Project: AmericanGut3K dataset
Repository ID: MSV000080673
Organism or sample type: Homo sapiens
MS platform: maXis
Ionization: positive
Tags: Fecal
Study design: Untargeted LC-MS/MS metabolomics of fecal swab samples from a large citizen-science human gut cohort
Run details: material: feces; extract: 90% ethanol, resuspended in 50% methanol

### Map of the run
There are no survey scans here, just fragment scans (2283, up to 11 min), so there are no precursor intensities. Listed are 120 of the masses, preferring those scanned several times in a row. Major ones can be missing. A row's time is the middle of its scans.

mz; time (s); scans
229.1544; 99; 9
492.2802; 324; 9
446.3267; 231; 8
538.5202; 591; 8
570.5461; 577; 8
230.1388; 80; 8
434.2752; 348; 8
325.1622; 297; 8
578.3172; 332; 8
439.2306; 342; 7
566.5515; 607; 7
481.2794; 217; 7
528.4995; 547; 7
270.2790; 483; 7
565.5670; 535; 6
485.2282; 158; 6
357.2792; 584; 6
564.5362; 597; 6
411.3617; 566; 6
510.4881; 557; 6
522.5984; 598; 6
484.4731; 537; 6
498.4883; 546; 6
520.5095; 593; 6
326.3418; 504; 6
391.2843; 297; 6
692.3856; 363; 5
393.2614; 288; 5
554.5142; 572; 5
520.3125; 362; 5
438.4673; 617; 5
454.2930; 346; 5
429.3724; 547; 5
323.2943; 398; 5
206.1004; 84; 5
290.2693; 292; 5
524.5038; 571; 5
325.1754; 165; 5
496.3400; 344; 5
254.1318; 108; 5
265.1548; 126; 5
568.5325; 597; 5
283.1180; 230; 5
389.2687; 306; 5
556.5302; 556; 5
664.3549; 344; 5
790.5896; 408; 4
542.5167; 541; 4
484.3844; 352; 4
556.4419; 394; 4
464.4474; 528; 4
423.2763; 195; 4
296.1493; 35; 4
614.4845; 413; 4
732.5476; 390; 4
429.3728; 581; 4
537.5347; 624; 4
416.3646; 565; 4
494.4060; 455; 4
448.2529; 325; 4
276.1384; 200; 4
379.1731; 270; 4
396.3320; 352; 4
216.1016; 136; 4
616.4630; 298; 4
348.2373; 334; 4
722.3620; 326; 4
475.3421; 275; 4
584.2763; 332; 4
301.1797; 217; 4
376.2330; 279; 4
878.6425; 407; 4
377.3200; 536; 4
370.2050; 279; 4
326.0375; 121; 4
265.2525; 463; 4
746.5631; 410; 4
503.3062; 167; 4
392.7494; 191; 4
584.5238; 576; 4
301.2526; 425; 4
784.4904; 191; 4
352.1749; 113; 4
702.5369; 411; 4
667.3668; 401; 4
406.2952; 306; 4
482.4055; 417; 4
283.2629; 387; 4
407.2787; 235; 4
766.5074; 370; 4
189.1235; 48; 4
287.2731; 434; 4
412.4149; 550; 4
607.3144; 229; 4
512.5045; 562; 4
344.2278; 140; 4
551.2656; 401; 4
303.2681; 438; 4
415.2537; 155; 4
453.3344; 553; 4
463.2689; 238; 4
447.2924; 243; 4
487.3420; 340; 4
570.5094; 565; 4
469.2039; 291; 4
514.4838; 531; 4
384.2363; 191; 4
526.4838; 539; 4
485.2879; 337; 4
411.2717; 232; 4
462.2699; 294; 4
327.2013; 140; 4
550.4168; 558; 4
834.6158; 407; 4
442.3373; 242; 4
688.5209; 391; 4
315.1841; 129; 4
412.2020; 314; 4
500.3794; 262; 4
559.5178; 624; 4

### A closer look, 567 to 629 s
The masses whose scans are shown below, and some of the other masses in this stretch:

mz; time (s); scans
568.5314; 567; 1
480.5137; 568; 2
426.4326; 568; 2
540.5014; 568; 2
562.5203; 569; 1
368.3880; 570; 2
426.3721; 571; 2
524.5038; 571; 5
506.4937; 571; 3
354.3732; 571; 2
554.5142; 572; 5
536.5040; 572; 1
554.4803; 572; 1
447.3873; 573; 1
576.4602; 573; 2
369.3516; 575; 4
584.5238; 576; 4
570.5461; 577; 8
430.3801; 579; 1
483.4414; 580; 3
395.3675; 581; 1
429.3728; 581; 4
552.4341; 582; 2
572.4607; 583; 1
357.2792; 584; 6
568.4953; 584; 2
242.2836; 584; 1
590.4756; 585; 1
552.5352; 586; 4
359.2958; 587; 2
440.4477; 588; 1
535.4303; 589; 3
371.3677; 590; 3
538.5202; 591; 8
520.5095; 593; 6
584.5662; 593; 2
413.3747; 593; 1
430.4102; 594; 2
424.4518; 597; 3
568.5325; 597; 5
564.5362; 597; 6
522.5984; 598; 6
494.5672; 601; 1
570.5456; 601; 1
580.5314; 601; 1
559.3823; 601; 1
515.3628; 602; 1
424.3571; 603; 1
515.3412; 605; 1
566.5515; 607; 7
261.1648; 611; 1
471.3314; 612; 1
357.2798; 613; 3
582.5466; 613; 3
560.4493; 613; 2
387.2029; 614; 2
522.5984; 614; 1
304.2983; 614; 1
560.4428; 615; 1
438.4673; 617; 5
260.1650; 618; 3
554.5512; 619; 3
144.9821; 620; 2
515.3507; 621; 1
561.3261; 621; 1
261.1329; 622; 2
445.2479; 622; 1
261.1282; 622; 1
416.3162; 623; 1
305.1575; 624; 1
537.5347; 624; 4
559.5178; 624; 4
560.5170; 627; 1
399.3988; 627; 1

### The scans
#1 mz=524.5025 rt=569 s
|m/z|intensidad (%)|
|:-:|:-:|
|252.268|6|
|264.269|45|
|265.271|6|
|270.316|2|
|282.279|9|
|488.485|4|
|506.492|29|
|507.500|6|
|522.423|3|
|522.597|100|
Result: Assigned product ions: 506.492 C33H64NO2+, 282.279 C18H36NO+. Cer 18:1;O2/15:0, C33H65NO3, [M+H]+; ceramide by its class-specific fragments.

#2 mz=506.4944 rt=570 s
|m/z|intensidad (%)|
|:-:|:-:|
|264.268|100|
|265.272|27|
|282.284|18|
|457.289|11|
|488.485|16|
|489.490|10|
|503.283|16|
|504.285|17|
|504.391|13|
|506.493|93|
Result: Appears at about the same time as scan 1, and together they fit one molecule, C33H65NO3, as [M+H]+ there and [M+H-H2O]+ here. So this ion is probably C33H64NO2+.

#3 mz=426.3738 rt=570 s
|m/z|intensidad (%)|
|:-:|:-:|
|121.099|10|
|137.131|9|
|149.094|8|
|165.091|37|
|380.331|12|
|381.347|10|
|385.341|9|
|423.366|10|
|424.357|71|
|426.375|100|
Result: Precursor loses C2H6O to 380.331.

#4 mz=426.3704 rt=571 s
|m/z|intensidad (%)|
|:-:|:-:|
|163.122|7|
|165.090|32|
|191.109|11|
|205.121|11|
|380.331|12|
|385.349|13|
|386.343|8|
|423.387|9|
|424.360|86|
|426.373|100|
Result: No confident match or formula.

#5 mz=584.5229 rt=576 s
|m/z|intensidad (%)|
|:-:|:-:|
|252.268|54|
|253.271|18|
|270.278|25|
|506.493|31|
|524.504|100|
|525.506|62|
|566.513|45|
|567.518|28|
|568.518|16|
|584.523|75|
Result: Fragments: 524.504 C33H66NO3+, 252.268 C17H34N+. Likely formula C35H69NO5 ([M+H]+, ion C35H70NO5+). (p = 0.96)

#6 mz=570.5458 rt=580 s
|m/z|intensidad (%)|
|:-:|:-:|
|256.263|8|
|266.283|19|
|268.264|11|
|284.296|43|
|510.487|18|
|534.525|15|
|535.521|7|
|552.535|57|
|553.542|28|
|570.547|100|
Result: Assigned ions: 552.535 C35H70NO3+, 534.525 C35H68NO2+, 510.487 C32H64NO3+, 266.283 C18H36N+, 256.263 C16H34NO+. A weak lead: Cer 35:0;O3, C35H71NO4, [M+H]+. (p = 0.51)

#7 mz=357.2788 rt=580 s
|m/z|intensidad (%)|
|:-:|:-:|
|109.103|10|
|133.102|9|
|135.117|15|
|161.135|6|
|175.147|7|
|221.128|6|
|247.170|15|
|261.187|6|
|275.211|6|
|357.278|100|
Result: Assigned product ions: 247.170 C16H23O2+, 175.147 C13H19+, 135.117 C10H15+. Ion formula C24H37O2+; adduct and structure open.

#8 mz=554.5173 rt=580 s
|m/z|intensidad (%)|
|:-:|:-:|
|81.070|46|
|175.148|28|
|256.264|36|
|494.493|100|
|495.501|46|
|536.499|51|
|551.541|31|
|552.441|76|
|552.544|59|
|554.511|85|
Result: Small ions: 81.070 C6H9+.

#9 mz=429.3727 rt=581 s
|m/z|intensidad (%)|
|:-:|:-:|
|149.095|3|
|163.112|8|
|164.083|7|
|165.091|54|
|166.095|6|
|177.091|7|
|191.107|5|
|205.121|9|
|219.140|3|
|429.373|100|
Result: Peaks explained: 205.121 C13H17O2+, 165.091 C10H13O2+, 163.112 C11H15O+. Likely formula C29H48O2 ([M+H]+, ion C29H49O2+). (p = 0.73) Likely class: Prenol lipids.

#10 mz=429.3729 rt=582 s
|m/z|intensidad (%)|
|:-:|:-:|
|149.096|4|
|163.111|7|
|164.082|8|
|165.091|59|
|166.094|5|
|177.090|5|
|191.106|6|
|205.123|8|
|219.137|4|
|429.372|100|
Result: Likely formula C29H48O2 ([M+H]+, ion C29H49O2+). (p = 0.73) Likely class: Prenol lipids.

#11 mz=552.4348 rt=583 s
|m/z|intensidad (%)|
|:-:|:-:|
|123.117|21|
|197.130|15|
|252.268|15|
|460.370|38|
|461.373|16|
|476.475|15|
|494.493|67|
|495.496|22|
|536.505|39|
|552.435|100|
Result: Small ions: 123.117 C9H15+.

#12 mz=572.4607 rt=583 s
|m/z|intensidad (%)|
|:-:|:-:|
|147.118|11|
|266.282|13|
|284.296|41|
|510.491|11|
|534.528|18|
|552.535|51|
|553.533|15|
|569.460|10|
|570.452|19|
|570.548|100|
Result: No annotation.

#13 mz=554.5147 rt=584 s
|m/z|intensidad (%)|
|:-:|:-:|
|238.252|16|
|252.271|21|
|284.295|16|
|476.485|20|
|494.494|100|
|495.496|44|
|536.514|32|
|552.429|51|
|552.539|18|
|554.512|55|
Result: Best ion formula, uncertain: C34H68NO4+.

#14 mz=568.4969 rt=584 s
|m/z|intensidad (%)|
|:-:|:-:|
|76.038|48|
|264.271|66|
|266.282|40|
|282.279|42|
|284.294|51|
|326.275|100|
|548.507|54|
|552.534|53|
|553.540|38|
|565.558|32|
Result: Not annotated.

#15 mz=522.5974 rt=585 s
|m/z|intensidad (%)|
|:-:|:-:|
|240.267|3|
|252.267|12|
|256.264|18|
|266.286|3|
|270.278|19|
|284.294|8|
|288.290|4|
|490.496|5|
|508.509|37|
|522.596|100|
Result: Best ion formula, uncertain: C36H76N+. A better scan would help confirm this.

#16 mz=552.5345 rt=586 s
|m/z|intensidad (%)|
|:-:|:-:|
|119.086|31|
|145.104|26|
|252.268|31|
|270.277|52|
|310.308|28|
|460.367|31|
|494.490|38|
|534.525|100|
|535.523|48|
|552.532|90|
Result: Fragments: 534.525 C35H68NO2+, 119.086 C9H11+. A weak lead: Cer 35:1;O2, C35H69NO3, [M+H]+.

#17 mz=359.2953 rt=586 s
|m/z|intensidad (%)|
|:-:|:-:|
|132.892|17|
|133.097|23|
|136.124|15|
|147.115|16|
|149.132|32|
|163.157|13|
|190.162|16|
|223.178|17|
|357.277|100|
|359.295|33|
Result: Ion formula C24H39O2+; adduct and structure open. A better scan would help confirm this.

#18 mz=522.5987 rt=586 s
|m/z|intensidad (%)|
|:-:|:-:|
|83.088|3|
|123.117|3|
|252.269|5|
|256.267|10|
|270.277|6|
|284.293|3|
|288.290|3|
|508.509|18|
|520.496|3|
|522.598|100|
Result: Best ion formula, uncertain: C36H76N+. A better scan would help confirm this.

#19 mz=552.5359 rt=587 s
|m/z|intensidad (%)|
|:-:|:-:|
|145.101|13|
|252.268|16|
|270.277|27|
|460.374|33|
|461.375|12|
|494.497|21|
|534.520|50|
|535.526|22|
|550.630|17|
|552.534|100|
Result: Best ion formula, uncertain: C35H70NO3+. A better scan would help confirm this.

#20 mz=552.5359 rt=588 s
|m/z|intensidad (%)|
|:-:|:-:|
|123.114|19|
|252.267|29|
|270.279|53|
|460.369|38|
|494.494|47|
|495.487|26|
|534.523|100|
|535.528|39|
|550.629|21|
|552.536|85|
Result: Fragment formulas: 534.523 C35H68NO2+, 270.279 C17H36NO+. Best ion formula, uncertain: C35H70NO3+.

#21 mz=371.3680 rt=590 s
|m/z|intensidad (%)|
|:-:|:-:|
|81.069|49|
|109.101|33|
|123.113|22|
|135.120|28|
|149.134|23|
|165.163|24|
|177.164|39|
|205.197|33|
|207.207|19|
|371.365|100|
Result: Ion formula C27H47+; adduct and structure open. A better scan would help confirm this.

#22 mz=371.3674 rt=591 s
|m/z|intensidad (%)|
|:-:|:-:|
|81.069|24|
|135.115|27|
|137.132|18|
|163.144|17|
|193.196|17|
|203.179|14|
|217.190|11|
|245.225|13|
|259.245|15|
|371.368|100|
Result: Fragments: 245.225 C18H29+, 203.179 C15H23+, 137.132 C10H17+, 81.069 C6H9+. Best ion formula, uncertain: C27H47+.

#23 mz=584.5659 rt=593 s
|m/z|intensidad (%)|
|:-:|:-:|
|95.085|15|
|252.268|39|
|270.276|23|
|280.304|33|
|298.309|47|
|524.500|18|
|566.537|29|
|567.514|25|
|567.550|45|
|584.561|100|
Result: Small ions: 95.085 C7H11+.

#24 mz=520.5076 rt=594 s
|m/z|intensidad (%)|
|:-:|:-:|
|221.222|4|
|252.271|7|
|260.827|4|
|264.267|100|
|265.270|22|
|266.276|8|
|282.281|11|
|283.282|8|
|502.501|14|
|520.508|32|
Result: Ion formula C34H66NO2+; adduct and structure open. (p = 0.97) Likely class: Sphingolipids. A better scan would help confirm this.

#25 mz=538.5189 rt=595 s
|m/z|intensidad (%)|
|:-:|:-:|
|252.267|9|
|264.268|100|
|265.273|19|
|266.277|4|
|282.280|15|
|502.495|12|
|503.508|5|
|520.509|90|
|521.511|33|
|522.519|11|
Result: Peaks explained: 520.509 C34H66NO2+, 264.268 C18H34N+. ceramide; Cer 18:1;O2/16:0; C34H67NO3; [M+H]+.

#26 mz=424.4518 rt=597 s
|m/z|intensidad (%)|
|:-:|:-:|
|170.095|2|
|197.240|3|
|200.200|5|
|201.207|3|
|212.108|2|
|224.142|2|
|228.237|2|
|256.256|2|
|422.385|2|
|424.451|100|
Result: Best ion formula, uncertain: C28H58NO+. A better scan would help confirm this.

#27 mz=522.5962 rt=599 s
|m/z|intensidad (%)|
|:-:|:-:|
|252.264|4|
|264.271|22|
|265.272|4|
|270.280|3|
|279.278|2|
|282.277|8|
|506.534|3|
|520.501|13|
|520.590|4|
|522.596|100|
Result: Best ion formula, uncertain: C36H76N+. A better scan would help confirm this.

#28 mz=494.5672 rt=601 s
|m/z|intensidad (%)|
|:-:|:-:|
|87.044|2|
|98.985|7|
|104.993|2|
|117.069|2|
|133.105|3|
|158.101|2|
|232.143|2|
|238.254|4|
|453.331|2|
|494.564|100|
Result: Best ion formula, uncertain: C34H72N+. A better scan would help confirm this.

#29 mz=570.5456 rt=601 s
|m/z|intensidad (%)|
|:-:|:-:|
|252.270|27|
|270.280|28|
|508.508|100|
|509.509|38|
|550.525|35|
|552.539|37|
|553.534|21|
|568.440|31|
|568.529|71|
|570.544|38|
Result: A weak lead: Cer 35:0;O3, C35H71NO4, [M+H]+.

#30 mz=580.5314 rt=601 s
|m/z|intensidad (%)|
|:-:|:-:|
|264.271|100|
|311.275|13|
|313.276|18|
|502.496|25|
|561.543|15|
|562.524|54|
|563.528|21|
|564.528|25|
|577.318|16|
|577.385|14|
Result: Ion formula C36H70NO4+; adduct and structure open. A better scan would help confirm this.

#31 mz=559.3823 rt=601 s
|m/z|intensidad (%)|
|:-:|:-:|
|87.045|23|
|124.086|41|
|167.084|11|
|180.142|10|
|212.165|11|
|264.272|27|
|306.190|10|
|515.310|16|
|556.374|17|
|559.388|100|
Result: Unknown.

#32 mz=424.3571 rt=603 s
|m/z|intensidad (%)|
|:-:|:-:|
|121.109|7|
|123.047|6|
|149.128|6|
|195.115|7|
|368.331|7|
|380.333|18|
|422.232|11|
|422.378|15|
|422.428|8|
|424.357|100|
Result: Small ions: 149.128 C6H17N2O2+.

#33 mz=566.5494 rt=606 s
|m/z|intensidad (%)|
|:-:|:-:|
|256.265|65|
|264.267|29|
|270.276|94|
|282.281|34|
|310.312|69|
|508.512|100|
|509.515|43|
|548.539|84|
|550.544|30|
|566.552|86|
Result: Best ion formula, uncertain: C36H72NO3+.

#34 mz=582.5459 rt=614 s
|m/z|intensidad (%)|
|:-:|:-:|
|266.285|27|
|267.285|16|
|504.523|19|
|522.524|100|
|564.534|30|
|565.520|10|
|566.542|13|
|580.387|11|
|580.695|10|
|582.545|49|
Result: Fragments: 565.520 C36H69O4+, 564.534 C36H70NO3+, 522.524 C34H68NO2+. Ion formula C36H72NO4+; adduct and structure open. (p = 0.98)

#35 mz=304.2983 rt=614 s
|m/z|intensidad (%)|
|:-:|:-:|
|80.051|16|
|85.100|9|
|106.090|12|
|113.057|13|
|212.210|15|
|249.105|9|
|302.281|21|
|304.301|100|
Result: Best ion formula, uncertain: C21H38N+. A better scan would help confirm this.

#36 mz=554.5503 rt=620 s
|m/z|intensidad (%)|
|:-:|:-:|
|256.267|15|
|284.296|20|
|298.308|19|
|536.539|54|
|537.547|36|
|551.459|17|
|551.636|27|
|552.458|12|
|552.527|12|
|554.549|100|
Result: Best ion formula, uncertain: C35H72NO3+.

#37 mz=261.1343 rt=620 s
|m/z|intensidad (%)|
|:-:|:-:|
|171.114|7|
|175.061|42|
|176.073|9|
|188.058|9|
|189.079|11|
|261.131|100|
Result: Ranked ion formulas (unconfirmed): C13H17N4O2+ 0.12.

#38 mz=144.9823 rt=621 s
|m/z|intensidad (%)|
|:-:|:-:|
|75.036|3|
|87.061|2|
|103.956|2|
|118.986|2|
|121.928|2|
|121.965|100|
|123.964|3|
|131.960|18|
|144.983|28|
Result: Likely inorganic or metal-containing ion. (p = 0.80)

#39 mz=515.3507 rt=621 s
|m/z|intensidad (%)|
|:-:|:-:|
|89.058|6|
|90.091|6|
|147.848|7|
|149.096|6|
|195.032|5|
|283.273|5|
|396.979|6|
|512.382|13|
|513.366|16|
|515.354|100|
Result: Small ions: 149.096 C10H13O+, 90.091 C4H12NO+.

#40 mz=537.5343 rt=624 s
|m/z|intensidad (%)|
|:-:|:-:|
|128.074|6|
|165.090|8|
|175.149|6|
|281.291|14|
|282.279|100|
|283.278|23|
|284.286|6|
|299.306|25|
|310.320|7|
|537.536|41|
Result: Fragment formulas: 299.306 C18H39N2O+, 282.279 C18H36NO+, 165.090 C10H13O2+. [M+H]+ of C34H68N2O2; a weak lead is N-[2-(hexadecanoylamino)ethyl]hexadecanamide, CCCCCCCCCCCCCCCC(=O)NCCNC(=O)CCCCCCCCCCCCCCC or something close to it. (p = 0.66) Likely class: Fatty Acyls.

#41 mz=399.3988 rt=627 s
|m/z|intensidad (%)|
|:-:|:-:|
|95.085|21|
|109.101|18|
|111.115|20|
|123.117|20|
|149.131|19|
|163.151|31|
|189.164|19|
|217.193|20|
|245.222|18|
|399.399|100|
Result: Best ion formula, uncertain: C29H51+. A better scan would help confirm this.

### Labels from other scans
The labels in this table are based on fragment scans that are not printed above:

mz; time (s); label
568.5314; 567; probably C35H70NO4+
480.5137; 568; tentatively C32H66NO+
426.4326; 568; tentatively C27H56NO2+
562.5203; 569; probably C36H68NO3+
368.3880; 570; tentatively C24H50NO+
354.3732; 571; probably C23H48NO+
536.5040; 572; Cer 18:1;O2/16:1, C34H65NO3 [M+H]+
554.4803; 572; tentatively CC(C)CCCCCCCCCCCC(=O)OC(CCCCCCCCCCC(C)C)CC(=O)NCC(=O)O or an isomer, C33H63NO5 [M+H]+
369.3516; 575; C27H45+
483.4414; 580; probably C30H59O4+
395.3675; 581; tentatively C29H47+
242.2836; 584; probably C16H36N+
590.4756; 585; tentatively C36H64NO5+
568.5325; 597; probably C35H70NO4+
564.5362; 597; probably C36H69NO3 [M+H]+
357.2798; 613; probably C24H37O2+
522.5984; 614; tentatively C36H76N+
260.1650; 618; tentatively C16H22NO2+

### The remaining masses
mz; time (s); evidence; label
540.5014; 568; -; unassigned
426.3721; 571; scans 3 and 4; unassigned
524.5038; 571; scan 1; Cer 18:1;O2/15:0, C33H65NO3 [M+H]+
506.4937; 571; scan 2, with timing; probably [M+H-H2O]+ of the molecule that gives 524.5038 (Cer 18:1;O2/15:0)
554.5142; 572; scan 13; tentatively C34H68NO4+
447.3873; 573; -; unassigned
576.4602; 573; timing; probably [M+Na]+ of the molecule that gives 554.4803 (C33H63NO5)
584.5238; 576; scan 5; probably C35H69NO5 [M+H]+
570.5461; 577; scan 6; tentatively Cer 35:0;O3, C35H71NO4 [M+H]+
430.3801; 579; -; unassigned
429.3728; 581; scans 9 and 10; probably C29H48O2 [M+H]+
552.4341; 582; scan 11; unassigned
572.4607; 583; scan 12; unassigned
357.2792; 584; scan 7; probably C24H37O2+
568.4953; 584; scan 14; unassigned
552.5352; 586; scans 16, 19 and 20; tentatively Cer 35:1;O2, C35H69NO3 [M+H]+
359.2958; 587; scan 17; probably C24H39O2+
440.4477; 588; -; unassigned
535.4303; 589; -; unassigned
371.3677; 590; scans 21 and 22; probably C27H47+
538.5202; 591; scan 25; Cer 18:1;O2/16:0, C34H67NO3 [M+H]+
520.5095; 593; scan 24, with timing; probably [M+H-H2O]+ of the molecule that gives 538.5202 (Cer 18:1;O2/16:0)
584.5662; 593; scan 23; unassigned
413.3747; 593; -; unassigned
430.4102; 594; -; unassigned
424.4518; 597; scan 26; tentatively C28H58NO+
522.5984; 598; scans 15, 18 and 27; tentatively C36H76N+
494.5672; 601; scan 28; tentatively C34H72N+
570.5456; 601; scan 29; tentatively Cer 35:0;O3, C35H71NO4 [M+H]+
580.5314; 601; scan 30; probably C36H70NO4+
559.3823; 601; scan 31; unassigned
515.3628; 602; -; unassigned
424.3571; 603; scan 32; unassigned
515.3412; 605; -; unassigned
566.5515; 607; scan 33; tentatively C36H72NO3+
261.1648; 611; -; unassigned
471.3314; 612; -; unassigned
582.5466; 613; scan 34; C36H72NO4+
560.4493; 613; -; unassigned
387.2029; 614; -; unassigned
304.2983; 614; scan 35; tentatively C21H38N+
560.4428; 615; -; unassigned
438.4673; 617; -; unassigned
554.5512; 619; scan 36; tentatively C35H72NO3+
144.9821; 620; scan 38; probably an inorganic or metal-containing ion
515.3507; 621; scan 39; unassigned
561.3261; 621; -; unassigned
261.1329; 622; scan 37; unassigned
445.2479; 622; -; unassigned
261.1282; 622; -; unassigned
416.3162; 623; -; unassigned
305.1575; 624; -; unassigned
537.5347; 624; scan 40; tentatively N-[2-(hexadecanoylamino)ethyl]hexadecanamide or an isomer, C34H68N2O2 [M+H]+, usually a lab contaminant
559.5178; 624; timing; probably [M+Na]+ of the molecule that gives 537.5347 (tentatively N-[2-(hexadecanoylamino)ethyl]hexadecanamide or an isomer), usually a lab contaminant
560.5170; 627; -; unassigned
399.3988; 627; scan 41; tentatively C29H51+

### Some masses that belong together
- At 571 s, 2 masses probably come from one molecule, Cer 18:1;O2/15:0 (C33H65NO3): 524.5038 [M+H]+ and 506.4937 [M+H-H2O]+.
- At 572 s, 2 masses probably come from one molecule, tentatively CC(C)CCCCCCCCCCCC(=O)OC(CCCCCCCCCCC(C)C)CC(=O)NCC(=O)O or an isomer (C33H63NO5): 554.4803 [M+H]+ and 576.4602 [M+Na]+.
- At 591 s, 2 masses probably come from one molecule, Cer 18:1;O2/16:0 (C34H67NO3): 538.5202 [M+H]+ and 520.5095 [M+H-H2O]+.
- At 624 s, 2 masses probably come from one molecule, tentatively N-[2-(hexadecanoylamino)ethyl]hexadecanamide or an isomer (C34H68N2O2), usually a lab contaminant: 537.5347 [M+H]+ and 559.5178 [M+Na]+.